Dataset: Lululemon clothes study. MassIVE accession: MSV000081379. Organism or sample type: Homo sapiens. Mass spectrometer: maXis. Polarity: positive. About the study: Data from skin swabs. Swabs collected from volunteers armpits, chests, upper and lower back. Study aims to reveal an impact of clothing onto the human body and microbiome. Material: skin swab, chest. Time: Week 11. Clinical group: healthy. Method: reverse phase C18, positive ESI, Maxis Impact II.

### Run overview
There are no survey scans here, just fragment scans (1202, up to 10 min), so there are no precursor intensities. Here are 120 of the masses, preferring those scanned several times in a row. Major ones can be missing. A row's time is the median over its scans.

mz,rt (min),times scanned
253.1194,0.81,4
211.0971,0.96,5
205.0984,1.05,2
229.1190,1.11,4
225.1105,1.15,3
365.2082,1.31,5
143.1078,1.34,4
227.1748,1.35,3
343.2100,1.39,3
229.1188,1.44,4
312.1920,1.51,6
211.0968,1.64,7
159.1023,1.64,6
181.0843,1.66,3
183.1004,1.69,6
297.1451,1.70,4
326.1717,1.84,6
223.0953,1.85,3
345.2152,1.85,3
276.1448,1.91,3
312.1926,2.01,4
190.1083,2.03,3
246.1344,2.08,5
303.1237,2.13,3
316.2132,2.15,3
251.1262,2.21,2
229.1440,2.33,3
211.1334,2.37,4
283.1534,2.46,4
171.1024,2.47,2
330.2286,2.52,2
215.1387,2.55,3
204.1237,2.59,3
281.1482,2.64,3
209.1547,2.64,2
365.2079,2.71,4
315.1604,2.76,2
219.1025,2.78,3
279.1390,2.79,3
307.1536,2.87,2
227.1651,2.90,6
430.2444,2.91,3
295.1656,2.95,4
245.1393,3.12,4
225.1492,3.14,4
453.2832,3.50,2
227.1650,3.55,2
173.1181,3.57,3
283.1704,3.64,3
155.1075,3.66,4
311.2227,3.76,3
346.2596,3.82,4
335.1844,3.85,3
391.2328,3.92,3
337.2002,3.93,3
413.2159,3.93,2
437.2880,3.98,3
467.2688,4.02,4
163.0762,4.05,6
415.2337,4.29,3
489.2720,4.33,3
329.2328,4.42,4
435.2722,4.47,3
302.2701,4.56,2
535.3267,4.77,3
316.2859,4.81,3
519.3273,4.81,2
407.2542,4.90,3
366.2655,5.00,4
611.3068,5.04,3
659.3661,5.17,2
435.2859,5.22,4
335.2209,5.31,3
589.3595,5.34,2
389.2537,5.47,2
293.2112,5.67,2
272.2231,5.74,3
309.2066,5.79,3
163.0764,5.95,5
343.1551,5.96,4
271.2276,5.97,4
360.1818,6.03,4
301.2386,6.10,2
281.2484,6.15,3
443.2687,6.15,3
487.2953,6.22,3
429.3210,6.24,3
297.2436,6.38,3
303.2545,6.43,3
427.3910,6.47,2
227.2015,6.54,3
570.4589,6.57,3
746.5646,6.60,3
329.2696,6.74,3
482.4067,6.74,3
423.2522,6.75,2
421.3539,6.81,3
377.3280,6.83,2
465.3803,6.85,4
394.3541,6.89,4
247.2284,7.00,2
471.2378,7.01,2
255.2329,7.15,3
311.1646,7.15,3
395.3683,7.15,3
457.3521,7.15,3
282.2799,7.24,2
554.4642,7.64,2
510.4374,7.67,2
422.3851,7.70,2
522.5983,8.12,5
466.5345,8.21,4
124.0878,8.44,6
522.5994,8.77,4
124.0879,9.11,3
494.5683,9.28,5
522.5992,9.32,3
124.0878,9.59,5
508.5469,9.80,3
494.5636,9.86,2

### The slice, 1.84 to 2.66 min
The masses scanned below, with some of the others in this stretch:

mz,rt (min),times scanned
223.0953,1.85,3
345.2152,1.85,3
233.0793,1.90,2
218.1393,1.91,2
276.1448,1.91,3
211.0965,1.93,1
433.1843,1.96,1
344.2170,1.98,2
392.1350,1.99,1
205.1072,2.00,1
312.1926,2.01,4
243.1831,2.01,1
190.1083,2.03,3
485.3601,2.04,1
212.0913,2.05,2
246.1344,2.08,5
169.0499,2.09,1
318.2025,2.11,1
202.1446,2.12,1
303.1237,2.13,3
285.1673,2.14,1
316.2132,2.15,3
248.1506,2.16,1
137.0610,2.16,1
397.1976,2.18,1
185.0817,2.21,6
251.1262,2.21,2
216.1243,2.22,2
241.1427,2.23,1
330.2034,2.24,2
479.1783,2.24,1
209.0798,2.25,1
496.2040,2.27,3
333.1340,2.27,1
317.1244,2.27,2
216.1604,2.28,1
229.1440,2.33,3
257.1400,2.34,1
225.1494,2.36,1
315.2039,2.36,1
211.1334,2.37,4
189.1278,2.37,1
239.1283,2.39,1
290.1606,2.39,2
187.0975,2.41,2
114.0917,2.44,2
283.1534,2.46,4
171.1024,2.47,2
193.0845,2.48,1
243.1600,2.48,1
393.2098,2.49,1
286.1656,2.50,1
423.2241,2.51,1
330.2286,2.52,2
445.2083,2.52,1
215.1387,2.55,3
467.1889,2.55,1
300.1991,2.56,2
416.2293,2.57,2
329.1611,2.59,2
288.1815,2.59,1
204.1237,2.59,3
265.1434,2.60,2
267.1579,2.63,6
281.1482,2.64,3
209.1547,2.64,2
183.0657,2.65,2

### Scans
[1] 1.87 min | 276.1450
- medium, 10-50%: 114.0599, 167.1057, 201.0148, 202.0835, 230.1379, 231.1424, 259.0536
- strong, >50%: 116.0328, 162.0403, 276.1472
Neutral losses: CH2O2 to 230.1379. Small ions: 116.0328 C4H6NO3+. No confident formula. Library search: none.

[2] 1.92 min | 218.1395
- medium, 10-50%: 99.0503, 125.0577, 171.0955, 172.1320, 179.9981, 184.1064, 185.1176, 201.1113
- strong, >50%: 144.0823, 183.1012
Ion formula probably C10H20NO4+. Much of the strong signal is not assigned to this ion.

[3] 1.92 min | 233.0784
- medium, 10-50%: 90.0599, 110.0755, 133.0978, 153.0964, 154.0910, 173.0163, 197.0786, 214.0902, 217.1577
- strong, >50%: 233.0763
Ion formula probably C11H14NaO4+. Another ion of the same compound would help confirm this. Much of the strong signal is not assigned to this ion.

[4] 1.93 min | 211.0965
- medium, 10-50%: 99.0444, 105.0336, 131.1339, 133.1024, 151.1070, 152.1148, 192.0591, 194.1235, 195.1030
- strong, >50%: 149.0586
[M+H]+ of C11H14O4; best candidate, uncertain: 2-(2-Hydroxyethoxy)ethyl benzoate, O=C(OCCOCCO)c1ccccc1.
Chance of each structure for C11H14O4 [M+H]+:
  2-(2-Hydroxyethoxy)ethyl benzoate, O=C(OCCOCCO)c1ccccc1, p=0.65
  none of these, p=0.35
Fragment ions:
  99.0444 C5H7O2+
  105.0336 C7H5O+
  133.1024 C10H13+ (loss of CH2O4)
  149.0586 C9H9O2+ (loss of C2H6O2)

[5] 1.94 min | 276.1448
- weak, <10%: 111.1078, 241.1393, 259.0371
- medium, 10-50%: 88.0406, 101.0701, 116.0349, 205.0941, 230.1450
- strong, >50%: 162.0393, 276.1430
Small ions: 101.0701 C4H9N2O+, 88.0406 C3H6NO2+. No confident formula. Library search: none.

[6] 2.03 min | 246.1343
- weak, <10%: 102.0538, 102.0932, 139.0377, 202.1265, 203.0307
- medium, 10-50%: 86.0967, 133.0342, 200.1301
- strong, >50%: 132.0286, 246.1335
Ion formula probably C11H20NO5+. This scan alone may not settle the call.
Fragment ions:
  86.0967 C5H12N+
  102.0538 C4H8NO2+
  102.0932 C5H12NO+
  132.0286 C4H6NO4+
  200.1301 C10H18NO3+ (loss of CH2O2)
  246.1335 C11H20NO5+ (precursor)

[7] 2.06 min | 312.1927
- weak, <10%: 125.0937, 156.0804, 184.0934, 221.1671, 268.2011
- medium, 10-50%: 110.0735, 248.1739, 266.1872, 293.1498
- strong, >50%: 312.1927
Neutral losses: CO2 to 268.2011, CH2O2 to 266.1872. Formula candidates: C15H26N3O4+, score 0.34. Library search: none.

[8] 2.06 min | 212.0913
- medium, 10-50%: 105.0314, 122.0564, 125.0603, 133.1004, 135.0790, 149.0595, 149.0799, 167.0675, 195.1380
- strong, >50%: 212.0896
Ion formula C8H15NNaO4+; adduct and structure open. Another ion of the same compound would help confirm this.

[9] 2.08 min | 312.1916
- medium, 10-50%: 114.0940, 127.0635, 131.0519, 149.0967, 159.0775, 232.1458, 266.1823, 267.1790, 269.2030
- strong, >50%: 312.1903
Ion formula probably C15H26N3O4+. This spectrum alone may not be enough to confirm it.

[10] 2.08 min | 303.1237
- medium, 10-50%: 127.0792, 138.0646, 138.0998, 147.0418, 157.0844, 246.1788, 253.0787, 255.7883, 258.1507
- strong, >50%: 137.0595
Ion formula probably C17H19O5+.

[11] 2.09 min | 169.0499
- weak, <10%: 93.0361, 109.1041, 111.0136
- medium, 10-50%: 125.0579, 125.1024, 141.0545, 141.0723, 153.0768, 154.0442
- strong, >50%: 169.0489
Ion formula C8H9O4+; adduct and structure open.

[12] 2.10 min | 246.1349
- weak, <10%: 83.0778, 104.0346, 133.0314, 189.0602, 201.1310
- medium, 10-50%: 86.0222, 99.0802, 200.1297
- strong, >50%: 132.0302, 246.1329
Ion formula probably C11H20NO5+. This scan alone may not settle the call.
Fragment ions:
  86.0222 C3H4NO2+
  99.0802 C6H11O+
  104.0346 C3H6NO3+
  132.0302 C4H6NO4+
  200.1297 C10H18NO3+ (loss of CH2O2)
  246.1329 C11H20NO5+ (precursor)

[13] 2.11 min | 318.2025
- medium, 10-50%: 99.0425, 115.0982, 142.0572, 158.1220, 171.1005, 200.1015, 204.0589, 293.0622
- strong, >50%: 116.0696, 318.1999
Ion formula probably C14H28N3O5+. This spectrum alone may not be enough to confirm it.
Fragment ions:
  116.0696 C5H10NO2+
  171.1005 C9H15O3+
  200.1015 C8H14N3O3+
  318.1999 C14H28N3O5+ (precursor)

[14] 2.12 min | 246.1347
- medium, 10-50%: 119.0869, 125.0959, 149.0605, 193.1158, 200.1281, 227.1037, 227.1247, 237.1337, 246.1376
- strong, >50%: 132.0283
Ion C11H20NO5+, likely [M+H]+ of C11H19NO5; structure open. This scan alone may not settle the call.
Fragment ions:
  119.0869 C9H11+
  125.0959 C8H13O+
  132.0283 C4H6NO4+
  149.0605 C9H9O2+
  200.1281 C10H18NO3+ (loss of CH2O2)

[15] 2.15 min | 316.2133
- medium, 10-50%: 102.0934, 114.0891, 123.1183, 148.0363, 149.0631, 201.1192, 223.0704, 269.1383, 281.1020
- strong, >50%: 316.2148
Ion formula probably C16H30NO5+. This scan alone may not settle the call.

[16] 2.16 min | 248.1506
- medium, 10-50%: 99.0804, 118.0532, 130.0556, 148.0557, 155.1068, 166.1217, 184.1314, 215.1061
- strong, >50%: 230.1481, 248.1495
No confident formula. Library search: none.

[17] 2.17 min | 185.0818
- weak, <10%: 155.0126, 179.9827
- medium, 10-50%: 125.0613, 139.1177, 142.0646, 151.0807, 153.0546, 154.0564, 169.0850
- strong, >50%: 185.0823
Ion formula C9H13O4+; adduct and structure open. This scan alone may not settle the call.

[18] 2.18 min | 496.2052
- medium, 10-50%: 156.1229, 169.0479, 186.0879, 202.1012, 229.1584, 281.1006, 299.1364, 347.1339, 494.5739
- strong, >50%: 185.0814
Tentatively Kelampayoside A, COc1cc(OC2OC(COC3OCC(O)(CO)C3O)C(O)C(O)C2O)cc(OC)c1OC or a related isomer (C20H30O13, [M+NH4]+). This scan alone may not settle the call.
Fragment ions:
  169.0479 C8H9O4+
  185.0814 C9H13O4+
  229.1584 C16H21O+
  347.1339 C15H23O9+

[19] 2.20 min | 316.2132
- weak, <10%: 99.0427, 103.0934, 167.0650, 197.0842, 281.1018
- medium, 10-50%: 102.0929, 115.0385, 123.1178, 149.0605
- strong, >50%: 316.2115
Ion formula probably C16H30NO5+. This scan alone may not settle the call.

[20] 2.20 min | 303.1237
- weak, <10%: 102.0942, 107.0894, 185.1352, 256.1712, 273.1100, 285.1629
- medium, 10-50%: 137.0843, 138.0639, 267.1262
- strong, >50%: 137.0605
Ion formula probably C17H19O5+.
Fragment ions:
  137.0605 C8H9O2+
  273.1100 C16H17O4+ (loss of CH2O)

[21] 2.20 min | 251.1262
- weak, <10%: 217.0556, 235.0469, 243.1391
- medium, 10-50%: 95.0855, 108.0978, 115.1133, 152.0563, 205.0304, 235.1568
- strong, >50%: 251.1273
Ion formula probably C12H20NaO4+. This scan alone may not settle the call.

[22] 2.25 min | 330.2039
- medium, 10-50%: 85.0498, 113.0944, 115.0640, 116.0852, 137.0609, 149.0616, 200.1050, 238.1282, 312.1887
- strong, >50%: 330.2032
Ion formula probably C20H28NO3+. This spectrum alone may not be enough to confirm it.

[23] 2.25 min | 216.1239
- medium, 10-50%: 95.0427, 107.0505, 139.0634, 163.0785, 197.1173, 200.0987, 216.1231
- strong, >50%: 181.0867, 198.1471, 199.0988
Ion formula C10H18NO4+; adduct and structure open. This scan alone may not settle the call.

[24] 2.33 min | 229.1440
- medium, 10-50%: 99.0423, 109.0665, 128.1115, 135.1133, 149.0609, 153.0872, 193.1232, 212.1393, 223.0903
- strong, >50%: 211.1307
Ion formula C12H21O4+; adduct and structure open. This scan alone may not settle the call.

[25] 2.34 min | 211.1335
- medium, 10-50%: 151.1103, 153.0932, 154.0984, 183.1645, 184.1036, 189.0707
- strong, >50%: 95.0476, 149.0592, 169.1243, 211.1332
Ion formula probably C12H19O3+.
Fragment ions:
  95.0476 C6H7O+
  149.0592 C9H9O2+
  151.1103 C10H15O+ (loss of C2H4O2)
  169.1243 C10H17O2+ (loss of C2H2O)
  211.1332 C12H19O3+ (precursor)

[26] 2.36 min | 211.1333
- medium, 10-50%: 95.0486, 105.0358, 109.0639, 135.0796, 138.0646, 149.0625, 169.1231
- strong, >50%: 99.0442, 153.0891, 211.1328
Ion formula probably C12H19O3+.

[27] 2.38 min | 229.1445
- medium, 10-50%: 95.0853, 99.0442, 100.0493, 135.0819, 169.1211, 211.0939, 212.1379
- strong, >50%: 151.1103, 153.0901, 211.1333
Ion formula probably C12H21O4+.
Fragment ions:
  95.0853 C7H11+
  99.0442 C5H7O2+
  135.0819 C9H11O+
  151.1103 C10H15O+ (loss of C2H6O3)
  153.0901 C9H13O2+ (loss of C3H8O2)
  169.1211 C10H17O2+ (loss of C2H4O2)
  211.1333 C12H19O3+ (loss of H2O)

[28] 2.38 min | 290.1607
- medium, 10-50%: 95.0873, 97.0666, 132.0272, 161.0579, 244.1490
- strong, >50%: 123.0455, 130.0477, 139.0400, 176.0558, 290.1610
Small ions: 97.0666 C6H9O+, 95.0873 C7H11+. No confident formula. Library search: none.

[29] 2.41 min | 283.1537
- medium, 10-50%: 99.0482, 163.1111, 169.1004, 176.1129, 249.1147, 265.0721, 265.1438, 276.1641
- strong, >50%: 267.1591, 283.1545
Ion formula probably C15H23O5+.

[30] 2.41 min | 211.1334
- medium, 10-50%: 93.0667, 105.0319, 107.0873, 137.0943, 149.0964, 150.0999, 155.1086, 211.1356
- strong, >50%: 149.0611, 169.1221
Ion formula probably C12H19O3+.

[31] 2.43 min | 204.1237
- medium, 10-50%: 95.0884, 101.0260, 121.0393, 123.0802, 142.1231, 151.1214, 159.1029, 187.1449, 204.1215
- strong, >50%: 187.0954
Ion formula probably C9H18NO4+.
Fragment ions:
  123.0802 C8H11O+
  142.1231 C8H16NO+ (loss of CH2O3)
  159.1029 C8H15O3+ (loss of CH3NO)
  187.0954 C9H15O4+ (loss of NH3)
  204.1215 C9H18NO4+ (precursor)

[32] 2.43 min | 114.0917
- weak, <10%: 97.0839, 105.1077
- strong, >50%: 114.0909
Ion formula C6H12NO+; adduct and structure open. This scan alone may not settle the call.

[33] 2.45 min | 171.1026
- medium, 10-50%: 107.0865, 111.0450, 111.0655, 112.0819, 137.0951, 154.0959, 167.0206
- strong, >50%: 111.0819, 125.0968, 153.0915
Ion C9H15O3+, likely [M+H]+ of C9H14O3; structure open.
Fragment ions:
  107.0865 C8H11+ (loss of CH2O2 + H2O)
  111.0450 C6H7O2+ (loss of C3H8O)
  111.0819 C7H11O+ (loss of C2H4O2)
  125.0968 C8H13O+ (loss of CH2O2)
  153.0915 C9H13O2+ (loss of H2O)

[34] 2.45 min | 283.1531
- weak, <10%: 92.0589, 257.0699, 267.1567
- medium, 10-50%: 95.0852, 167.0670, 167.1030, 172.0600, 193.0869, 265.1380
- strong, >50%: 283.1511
Ion formula probably C15H23O5+. This scan alone may not settle the call.

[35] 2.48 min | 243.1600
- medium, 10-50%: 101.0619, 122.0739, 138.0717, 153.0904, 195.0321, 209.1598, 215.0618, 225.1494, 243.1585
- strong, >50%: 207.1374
Ion formula probably C13H23O4+. This scan alone may not settle the call.

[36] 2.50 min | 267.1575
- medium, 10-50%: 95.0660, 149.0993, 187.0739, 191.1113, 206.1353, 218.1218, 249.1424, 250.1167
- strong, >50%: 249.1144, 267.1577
Ion formula probably C15H23O4+. This scan alone may not settle the call. Much of the strong signal is not assigned to this ion.

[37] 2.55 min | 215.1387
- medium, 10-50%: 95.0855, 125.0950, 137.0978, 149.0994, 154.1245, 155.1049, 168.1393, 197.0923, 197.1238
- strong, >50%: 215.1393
Ion formula C10H19N2O3+; adduct and structure open. This scan alone may not settle the call.

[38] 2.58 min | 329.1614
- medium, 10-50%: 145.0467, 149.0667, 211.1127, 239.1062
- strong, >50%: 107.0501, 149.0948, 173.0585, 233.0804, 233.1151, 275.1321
Ion C16H25O7+, likely [M+H]+ of C16H24O7; structure open. This scan alone may not settle the call.
Chance of each structure for C16H24O7 [M+H]+:
  Rhododendrin, CC(CCc1ccc(O)cc1)OC1OC(CO)C(O)C(O)C1O, p=0.22
  CC(O)CCc1ccc(OC2OC(CO)C(O)C(O)C2O)cc1, p=0.21
  none of these, p=0.57
Fragment ions:
  107.0501 C7H7O+
  149.0948 C10H13O+
  173.0585 C11H9O2+
  211.1127 C15H15O+
  233.0804 C13H13O4+
  233.1151 C14H17O3+
  239.1062 C16H15O2+

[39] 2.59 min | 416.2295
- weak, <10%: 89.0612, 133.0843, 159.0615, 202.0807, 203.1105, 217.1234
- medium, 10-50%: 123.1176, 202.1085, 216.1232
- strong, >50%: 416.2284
Ion C20H34NO8+, likely [M+H]+ of C20H33NO8; structure open. This scan alone may not settle the call.
Chance of each structure for C20H33NO8 [M+H]+:
  COC(=O)CCC(=O)OCCN1C(C)(C)CC(OC(=O)CCC(=O)O)CC1(C)C (in silico), p=0.14
  none of these, p=0.86
Fragment ions:
  89.0612 C4H9O2+
  123.1176 C9H15+
  133.0843 C6H13O3+
  202.1085 C9H16NO4+
  216.1232 C10H18NO4+
  217.1234 C14H17O2+
  416.2284 C20H34NO8+ (precursor)

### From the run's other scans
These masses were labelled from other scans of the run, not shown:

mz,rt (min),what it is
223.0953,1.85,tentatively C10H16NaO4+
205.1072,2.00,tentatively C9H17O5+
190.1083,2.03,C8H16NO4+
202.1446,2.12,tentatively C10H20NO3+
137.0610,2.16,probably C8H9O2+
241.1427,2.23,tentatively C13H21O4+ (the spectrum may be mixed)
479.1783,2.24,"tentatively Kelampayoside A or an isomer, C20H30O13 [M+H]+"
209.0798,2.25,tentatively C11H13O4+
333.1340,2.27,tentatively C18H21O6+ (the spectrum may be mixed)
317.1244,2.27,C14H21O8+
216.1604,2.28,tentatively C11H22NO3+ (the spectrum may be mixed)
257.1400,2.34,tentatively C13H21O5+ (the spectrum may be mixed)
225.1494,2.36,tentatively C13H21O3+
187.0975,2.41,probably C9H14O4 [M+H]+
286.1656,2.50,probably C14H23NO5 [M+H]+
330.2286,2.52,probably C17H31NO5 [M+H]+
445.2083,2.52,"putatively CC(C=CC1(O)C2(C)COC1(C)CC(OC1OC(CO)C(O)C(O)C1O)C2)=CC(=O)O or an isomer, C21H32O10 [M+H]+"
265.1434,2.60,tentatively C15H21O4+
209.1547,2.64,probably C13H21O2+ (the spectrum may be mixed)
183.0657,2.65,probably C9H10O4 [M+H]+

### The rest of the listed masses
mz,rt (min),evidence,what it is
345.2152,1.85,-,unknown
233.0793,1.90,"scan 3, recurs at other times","tentatively C11H14NaO4+ (the spectrum may be mixed) (perhaps background, or a peak's tail)"
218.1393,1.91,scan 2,tentatively C10H20NO4+ (the spectrum may be mixed)
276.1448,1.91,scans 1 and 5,unknown
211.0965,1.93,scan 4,"tentatively 2-(2-Hydroxyethoxy)ethyl benzoate, C11H14O4 [M+H]+, usually a lab contaminant"
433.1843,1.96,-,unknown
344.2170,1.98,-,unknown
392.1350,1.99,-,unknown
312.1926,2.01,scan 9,tentatively C15H26N3O4+
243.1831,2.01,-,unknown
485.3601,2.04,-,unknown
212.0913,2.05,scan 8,probably C8H15NNaO4+
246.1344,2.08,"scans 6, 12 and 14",probably C11H19NO5 [M+H]+
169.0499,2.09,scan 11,probably C8H9O4+
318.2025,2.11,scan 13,tentatively C14H28N3O5+
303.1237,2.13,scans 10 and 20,tentatively C17H19O5+
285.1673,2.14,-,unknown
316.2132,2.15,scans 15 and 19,tentatively C16H30NO5+
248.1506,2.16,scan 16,unknown
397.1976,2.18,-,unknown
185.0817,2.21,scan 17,probably C9H13O4+
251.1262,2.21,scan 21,tentatively C12H20NaO4+
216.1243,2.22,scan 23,probably C10H18NO4+
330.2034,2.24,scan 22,tentatively C20H28NO3+
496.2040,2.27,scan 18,"tentatively Kelampayoside A or an isomer, C20H30O13 [M+NH4]+"
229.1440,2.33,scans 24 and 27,probably C12H21O4+
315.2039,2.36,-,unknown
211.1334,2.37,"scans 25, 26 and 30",tentatively C12H19O3+
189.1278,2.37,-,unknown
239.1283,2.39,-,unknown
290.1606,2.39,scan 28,unknown
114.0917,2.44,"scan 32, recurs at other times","probably C6H12NO+ (perhaps background, or a peak's tail)"
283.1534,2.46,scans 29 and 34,tentatively C15H23O5+
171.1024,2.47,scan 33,probably C9H14O3 [M+H]+
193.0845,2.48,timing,probably [M+Na]+ of the molecule that gives 171.1024 (C9H14O3)
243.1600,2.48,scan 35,tentatively C13H23O4+
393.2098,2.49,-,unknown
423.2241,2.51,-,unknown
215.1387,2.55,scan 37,probably C10H19N2O3+
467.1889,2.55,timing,probably [M+Na]+ of the molecule that gives 445.2083 (C21H32O10)
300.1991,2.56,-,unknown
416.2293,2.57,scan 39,probably C20H33NO8 [M+H]+
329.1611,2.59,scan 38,probably C16H24O7 [M+H]+
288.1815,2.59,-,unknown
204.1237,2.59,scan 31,tentatively C9H18NO4+
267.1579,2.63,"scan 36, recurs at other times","tentatively C15H23O4+ (the spectrum may be mixed) (perhaps background, or a peak's tail)"
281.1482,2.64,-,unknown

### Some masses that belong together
- At 2.47 min, 2 masses probably come from one molecule, C9H14O3: 171.1024 [M+H]+ and 193.0845 [M+Na]+.
- At 2.52 min, 2 masses probably come from one molecule, putatively CC(C=CC1(O)C2(C)COC1(C)CC(OC1OC(CO)C(O)C(O)C1O)C2)=CC(=O)O or an isomer (C21H32O10): 445.2083 [M+H]+ and 467.1889 [M+Na]+.